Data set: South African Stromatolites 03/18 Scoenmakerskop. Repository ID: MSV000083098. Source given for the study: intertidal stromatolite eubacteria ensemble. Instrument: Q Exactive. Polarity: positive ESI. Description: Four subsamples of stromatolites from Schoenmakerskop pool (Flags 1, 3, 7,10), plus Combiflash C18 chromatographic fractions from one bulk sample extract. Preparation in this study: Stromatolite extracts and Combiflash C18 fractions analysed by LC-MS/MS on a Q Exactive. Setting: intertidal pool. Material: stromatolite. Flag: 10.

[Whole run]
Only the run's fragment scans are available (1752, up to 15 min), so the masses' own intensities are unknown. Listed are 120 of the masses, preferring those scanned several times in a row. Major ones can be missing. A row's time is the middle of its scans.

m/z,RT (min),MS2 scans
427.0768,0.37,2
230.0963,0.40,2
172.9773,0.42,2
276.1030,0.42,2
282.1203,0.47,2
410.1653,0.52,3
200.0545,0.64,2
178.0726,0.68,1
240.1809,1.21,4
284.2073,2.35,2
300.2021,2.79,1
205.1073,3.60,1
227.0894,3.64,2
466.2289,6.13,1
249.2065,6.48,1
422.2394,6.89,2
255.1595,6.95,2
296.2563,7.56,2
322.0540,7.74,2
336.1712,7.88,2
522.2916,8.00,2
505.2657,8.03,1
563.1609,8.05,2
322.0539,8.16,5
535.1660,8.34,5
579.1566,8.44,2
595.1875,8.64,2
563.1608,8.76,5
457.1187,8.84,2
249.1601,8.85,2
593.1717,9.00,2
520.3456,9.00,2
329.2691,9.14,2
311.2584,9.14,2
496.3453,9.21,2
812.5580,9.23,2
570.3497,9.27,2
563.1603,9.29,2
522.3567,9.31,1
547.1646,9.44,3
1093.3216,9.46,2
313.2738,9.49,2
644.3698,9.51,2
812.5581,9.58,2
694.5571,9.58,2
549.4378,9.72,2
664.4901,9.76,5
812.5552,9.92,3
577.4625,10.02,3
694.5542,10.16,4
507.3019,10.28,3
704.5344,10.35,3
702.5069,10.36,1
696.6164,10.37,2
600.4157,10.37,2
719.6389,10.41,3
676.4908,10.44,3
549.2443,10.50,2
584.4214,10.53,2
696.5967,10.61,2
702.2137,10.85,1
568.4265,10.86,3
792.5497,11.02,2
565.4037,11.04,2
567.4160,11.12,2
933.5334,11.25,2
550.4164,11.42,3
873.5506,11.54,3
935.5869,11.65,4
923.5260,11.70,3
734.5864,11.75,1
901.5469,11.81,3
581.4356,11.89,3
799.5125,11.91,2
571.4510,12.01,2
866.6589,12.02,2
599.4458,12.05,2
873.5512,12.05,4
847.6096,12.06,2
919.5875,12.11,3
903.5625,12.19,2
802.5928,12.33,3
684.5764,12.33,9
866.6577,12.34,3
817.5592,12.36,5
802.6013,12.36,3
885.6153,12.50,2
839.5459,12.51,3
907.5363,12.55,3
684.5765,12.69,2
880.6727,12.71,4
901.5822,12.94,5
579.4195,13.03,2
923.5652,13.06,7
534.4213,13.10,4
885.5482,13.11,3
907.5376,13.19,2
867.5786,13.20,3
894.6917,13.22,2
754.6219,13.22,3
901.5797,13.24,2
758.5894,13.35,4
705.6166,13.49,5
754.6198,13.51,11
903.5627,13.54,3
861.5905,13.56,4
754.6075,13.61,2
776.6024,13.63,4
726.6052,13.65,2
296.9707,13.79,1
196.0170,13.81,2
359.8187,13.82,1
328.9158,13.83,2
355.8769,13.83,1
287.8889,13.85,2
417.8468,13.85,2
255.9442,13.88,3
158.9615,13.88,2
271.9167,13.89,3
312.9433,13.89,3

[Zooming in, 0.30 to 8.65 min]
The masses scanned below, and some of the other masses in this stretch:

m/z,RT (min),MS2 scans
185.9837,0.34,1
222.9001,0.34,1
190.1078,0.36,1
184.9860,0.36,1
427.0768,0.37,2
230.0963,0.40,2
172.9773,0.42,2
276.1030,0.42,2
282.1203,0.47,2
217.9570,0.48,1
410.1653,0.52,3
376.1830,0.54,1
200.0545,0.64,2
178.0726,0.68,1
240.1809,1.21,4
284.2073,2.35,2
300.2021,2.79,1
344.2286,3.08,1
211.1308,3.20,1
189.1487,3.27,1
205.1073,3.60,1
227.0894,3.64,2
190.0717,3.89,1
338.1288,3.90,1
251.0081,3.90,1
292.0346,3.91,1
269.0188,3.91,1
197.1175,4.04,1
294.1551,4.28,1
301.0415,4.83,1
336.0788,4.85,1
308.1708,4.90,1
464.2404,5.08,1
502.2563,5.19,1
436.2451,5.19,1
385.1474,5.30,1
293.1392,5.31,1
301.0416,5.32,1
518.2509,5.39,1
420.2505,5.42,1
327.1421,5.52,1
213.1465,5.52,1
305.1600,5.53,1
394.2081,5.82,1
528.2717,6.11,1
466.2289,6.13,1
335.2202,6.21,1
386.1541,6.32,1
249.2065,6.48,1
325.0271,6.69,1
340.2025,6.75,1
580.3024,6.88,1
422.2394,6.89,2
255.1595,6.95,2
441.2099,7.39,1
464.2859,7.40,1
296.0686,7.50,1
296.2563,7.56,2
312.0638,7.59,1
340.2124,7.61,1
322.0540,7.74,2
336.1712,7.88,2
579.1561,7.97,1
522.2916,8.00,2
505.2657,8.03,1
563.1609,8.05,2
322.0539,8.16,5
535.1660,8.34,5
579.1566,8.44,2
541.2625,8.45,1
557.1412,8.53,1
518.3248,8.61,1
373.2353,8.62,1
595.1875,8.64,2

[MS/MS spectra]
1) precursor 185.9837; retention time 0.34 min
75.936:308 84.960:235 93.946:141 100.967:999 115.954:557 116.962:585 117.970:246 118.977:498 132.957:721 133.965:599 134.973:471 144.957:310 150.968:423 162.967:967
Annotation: Reads as inorganic or metal-containing ion.

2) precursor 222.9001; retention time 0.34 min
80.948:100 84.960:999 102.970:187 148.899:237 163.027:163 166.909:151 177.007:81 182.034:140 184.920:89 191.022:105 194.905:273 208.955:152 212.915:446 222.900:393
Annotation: Reads as inorganic or metal-containing ion.

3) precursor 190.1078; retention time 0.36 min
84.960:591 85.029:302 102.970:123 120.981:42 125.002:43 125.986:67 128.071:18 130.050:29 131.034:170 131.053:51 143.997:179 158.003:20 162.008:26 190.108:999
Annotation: Tentative composition C8H16NO4+. This spectrum alone may not be enough to confirm it.

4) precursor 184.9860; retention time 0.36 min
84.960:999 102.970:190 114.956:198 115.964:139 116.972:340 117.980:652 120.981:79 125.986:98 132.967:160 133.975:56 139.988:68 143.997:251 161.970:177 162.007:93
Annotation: Reads as inorganic or metal-containing ion.

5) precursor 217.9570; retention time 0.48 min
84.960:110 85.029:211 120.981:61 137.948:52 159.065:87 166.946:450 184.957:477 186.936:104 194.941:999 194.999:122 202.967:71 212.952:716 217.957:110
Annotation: Reads as inorganic or metal-containing ion.

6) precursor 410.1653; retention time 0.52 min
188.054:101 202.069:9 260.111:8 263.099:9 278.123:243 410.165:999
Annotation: C15H25N5NaO7+; most likely C15H25N5O7 as [M+Na]+. No structure assigned. Another ion of the same compound would help confirm this.
Assigned peaks:
410.165 = C15H25N5NaO7+ precursor
278.123 = C10H17N5NaO3+
188.054 = C6H7N5NaO+

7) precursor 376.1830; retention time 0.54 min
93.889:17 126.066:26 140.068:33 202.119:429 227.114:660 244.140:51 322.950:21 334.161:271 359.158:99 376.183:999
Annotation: Not annotated.

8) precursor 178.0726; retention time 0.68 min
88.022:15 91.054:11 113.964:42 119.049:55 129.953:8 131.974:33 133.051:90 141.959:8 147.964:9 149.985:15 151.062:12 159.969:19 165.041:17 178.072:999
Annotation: Tentative composition C7H8N5O+.

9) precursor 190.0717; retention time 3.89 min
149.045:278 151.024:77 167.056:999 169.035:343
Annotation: Reads as siloxane background ion.

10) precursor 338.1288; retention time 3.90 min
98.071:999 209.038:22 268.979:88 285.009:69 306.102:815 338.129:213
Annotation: Precursor loses CH4O to 306.102. Small ions: 98.071 C4H8N3+. Ranked ion formulas (unconfirmed): C22H16N3O+ 0.72; C14H20N5O3S+ 0.28. The first would be C22H15N3O as [M+H]+.

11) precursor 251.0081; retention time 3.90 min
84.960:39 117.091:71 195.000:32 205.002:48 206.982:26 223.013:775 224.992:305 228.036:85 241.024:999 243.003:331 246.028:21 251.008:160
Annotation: Precursor loses CO to 223.013.

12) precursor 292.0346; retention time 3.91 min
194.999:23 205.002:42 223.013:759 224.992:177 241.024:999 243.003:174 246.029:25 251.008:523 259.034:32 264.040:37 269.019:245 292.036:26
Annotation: Reads as metal adduct ion.

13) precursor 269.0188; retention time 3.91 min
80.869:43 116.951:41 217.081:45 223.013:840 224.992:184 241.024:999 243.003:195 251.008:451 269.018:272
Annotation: Reads as metal adduct ion.

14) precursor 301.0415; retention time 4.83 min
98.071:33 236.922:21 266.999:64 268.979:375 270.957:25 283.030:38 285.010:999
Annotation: Reads as siloxane background ion.

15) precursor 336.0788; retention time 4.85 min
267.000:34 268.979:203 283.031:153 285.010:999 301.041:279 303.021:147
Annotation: Reads as siloxane background ion.

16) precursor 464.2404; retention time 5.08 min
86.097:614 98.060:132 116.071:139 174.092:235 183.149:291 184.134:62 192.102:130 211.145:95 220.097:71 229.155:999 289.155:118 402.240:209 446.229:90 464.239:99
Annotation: C23H34N3O7+; most likely C23H33N3O7 as [M+H]+. No structure assigned.
Assigned peaks:
464.239 = C23H34N3O7+ precursor
446.229 = C23H32N3O6+ (H2O lost)
402.240 = C22H32N3O4+ (CH2O3 lost)
289.155 = C16H21N2O3+
229.155 = C11H21N2O3+
220.097 = C12H14NO3+
211.145 = C11H19N2O2+
192.102 = C11H14NO2+
184.134 = C10H18NO2+
183.149 = C10H19N2O+
174.092 = C11H12NO+
116.071 = C5H10NO2+
98.060 = C5H8NO+
86.097 = C5H12N+

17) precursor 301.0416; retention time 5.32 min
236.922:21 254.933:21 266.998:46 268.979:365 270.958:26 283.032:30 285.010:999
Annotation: Reads as siloxane background ion.

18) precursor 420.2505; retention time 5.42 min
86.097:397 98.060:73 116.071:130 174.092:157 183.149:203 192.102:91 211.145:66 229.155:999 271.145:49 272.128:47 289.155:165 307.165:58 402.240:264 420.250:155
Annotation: C22H34N3O5+; most likely C22H33N3O5 as [M+H]+. No structure assigned.
Assigned peaks:
420.250 = C22H34N3O5+ precursor
402.240 = C22H32N3O4+ (H2O lost)
307.165 = C16H23N2O4+
289.155 = C16H21N2O3+
272.128 = C16H18NO3+
271.145 = C16H19N2O2+
229.155 = C11H21N2O3+
211.145 = C11H19N2O2+
192.102 = C11H14NO2+
183.149 = C10H19N2O+
174.092 = C11H12NO+
116.071 = C5H10NO2+
98.060 = C5H8NO+
86.097 = C5H12N+

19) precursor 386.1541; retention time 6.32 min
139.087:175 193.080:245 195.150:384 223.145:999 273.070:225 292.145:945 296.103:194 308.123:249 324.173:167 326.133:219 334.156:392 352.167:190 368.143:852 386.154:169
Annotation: C20H24N3O3S+; most likely C20H23N3O3S as [M+H]+. No structure assigned.
Assigned peaks:
386.154 = C20H24N3O3S+ precursor
368.143 = C20H22N3O2S+ (H2O lost)
352.167 = C20H22N3O3+ (H2S lost)
334.156 = C20H20N3O2+
326.133 = C18H20N3OS+ (C2H4O2 lost)
324.173 = C19H22N3O2+ (CH2OS lost)
296.103 = C16H14N3O3+ (C4H10S lost)
292.145 = C18H18N3O+ (C2H6O2S lost)
273.070 = C14H13N2O2S+
223.145 = C12H19N2O2+
195.150 = C11H19N2O+
193.080 = C10H13N2S+
139.087 = C7H11N2O+

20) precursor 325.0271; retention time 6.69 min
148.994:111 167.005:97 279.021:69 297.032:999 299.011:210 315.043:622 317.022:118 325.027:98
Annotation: Precursor loses CO to 297.032, C6H8O6 to 148.994.

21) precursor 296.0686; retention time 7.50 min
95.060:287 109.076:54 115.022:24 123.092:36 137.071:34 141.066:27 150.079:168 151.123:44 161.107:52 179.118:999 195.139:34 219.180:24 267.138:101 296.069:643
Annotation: Small ions: 161.107 C10H13N2+, 109.076 C6H9N2+, 95.060 C5H7N2+.

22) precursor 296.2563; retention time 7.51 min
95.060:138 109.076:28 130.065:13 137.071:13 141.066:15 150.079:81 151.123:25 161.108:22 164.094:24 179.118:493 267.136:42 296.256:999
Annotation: Small ions: 95.060 C5H7N2+.

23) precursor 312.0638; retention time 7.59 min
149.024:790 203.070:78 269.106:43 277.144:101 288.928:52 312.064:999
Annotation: Ranked ion formulas (unconfirmed): C14H15ClNO5+ 0.13.

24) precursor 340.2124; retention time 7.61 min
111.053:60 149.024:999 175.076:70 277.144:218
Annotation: Tentative composition C18H30NO5+. Likely class: Benzene and substituted derivatives.
Candidates for C18H26O5 [M+NH4]+, with the chance of each:
6-Hydroxy Monopropylheptylphthalate, CCCC(CCCC(C)O)COC(=O)c1ccccc1C(=O)O (0.12)
2-(9-hydroxydecoxycarbonyl)benzoic acid, CC(O)CCCCCCCCOC(=O)c1ccccc1C(=O)O (0.04)
something else (0.84)
Assigned peaks:
277.144 = C16H21O4+
175.076 = C11H11O2+
149.024 = C8H5O3+

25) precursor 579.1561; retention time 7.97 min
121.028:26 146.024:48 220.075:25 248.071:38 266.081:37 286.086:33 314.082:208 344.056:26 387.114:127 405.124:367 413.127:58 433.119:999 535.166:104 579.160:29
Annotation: Tentative composition C36H23N2O6+.
Assigned peaks:
579.160 = C36H23N2O6+ precursor
535.166 = C35H23N2O4+ (CO2 lost)
433.119 = C27H17N2O4+
413.127 = C28H17N2O2+
405.124 = C26H17N2O3+
387.114 = C26H15N2O2+
314.082 = C20H12NO3+

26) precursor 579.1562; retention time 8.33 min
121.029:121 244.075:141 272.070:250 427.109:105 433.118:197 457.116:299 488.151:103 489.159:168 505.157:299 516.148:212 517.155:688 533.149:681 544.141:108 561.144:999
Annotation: C36H23N2O6+; most likely C36H22N2O6 as [M+H]+. No structure assigned.
Assigned peaks:
561.144 = C36H21N2O5+ (H2O lost)
544.141 = C36H20N2O4+•
533.149 = C35H21N2O4+ (CH2O2 lost)
517.155 = C35H21N2O3+ (CH2O3 lost)
516.148 = C35H20N2O3+•
505.157 = C34H21N2O3+ (C2H2O3 lost)
489.159 = C34H21N2O2+ (C2H2O4 lost)
433.118 = C27H17N2O4+
427.109 = C28H15N2O3+
272.070 = C18H10NO2+
244.075 = C17H10NO+
121.029 = C7H5O2+

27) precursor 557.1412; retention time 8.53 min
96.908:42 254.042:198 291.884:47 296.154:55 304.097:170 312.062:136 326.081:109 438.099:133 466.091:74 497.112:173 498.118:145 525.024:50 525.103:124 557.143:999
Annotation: Ranked ion formulas (unconfirmed): C27H29N2O7S2+ 0.15.

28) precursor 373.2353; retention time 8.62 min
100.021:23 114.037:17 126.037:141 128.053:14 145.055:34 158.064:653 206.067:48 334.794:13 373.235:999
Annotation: Composition C21H34NaO4+; not identified further. Another ion of the same compound would help confirm this.

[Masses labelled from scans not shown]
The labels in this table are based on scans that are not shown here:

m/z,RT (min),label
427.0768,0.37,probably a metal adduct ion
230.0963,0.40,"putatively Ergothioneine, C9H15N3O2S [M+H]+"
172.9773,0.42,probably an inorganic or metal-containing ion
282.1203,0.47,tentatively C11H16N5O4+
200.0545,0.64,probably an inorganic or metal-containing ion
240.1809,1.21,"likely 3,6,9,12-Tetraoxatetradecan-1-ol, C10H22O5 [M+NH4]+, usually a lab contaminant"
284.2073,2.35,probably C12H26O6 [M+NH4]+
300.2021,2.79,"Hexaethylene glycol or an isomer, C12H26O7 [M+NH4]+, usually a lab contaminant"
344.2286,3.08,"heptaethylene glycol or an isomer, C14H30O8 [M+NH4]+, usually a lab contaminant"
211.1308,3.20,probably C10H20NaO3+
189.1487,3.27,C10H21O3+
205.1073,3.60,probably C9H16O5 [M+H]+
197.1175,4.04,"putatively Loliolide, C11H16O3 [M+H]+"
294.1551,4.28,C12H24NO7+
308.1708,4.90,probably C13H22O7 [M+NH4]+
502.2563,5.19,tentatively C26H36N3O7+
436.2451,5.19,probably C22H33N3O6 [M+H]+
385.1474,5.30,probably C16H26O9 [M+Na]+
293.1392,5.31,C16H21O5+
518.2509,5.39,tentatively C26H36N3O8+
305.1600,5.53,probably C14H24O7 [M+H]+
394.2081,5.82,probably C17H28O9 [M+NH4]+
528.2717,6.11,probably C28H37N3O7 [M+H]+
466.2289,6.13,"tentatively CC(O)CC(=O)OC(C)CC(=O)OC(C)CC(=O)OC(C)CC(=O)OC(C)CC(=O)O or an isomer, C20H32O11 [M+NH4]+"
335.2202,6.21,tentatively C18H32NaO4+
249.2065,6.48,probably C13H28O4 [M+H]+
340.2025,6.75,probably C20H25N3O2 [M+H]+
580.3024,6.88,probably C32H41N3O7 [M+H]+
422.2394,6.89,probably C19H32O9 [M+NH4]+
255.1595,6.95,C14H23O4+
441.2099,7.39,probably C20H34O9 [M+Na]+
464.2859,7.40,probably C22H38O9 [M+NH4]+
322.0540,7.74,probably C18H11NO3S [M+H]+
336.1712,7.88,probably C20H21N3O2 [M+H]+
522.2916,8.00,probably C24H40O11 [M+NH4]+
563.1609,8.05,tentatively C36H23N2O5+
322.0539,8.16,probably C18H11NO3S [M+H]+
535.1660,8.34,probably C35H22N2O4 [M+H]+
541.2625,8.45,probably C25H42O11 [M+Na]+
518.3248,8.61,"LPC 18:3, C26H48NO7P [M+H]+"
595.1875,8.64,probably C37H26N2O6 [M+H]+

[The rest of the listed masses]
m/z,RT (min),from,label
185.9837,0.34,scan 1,probably an inorganic or metal-containing ion
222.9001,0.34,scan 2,probably an inorganic or metal-containing ion
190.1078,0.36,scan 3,tentatively C8H16NO4+
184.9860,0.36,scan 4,probably an inorganic or metal-containing ion
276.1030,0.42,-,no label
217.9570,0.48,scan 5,probably an inorganic or metal-containing ion
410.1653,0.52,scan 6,probably C15H25N5O7 [M+Na]+
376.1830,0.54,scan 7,no label
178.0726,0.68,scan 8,tentatively C7H8N5O+
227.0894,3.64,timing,probably [M+Na]+ of the molecule that gives 205.1073 (C9H16O5)
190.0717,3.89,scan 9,probably a siloxane background ion
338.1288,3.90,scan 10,no label
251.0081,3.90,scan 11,no label
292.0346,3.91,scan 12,probably a metal adduct ion
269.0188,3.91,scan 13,probably a metal adduct ion
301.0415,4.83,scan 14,probably a siloxane background ion
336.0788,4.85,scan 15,probably a siloxane background ion
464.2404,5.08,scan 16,probably C23H33N3O7 [M+H]+
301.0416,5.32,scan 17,probably a siloxane background ion
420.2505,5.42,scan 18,probably C22H33N3O5 [M+H]+
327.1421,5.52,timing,probably [M+Na]+ of the molecule that gives 305.1600 (C14H24O7)
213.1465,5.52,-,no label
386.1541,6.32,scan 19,probably C20H23N3O3S [M+H]+
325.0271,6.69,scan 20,no label
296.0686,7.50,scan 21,no label
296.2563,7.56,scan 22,no label
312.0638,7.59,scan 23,no label
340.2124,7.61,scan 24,tentatively C18H30NO5+
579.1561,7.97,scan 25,tentatively C36H23N2O6+
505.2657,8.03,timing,probably [M+H]+ of the molecule that gives 522.2916 (C24H40O11)
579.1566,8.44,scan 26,probably C36H22N2O6 [M+H]+
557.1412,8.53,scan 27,no label
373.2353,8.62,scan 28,probably C21H34NaO4+

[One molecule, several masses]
- At 3.60 min, 2 masses probably come from one molecule, C9H16O5: 205.1073 [M+H]+ and 227.0894 [M+Na]+.
- At 5.53 min, 2 masses probably come from one molecule, C14H24O7: 305.1600 [M+H]+ and 327.1421 [M+Na]+.
- At 8.00 min, 2 masses probably come from one molecule, C24H40O11: 522.2916 [M+NH4]+ and 505.2657 [M+H]+.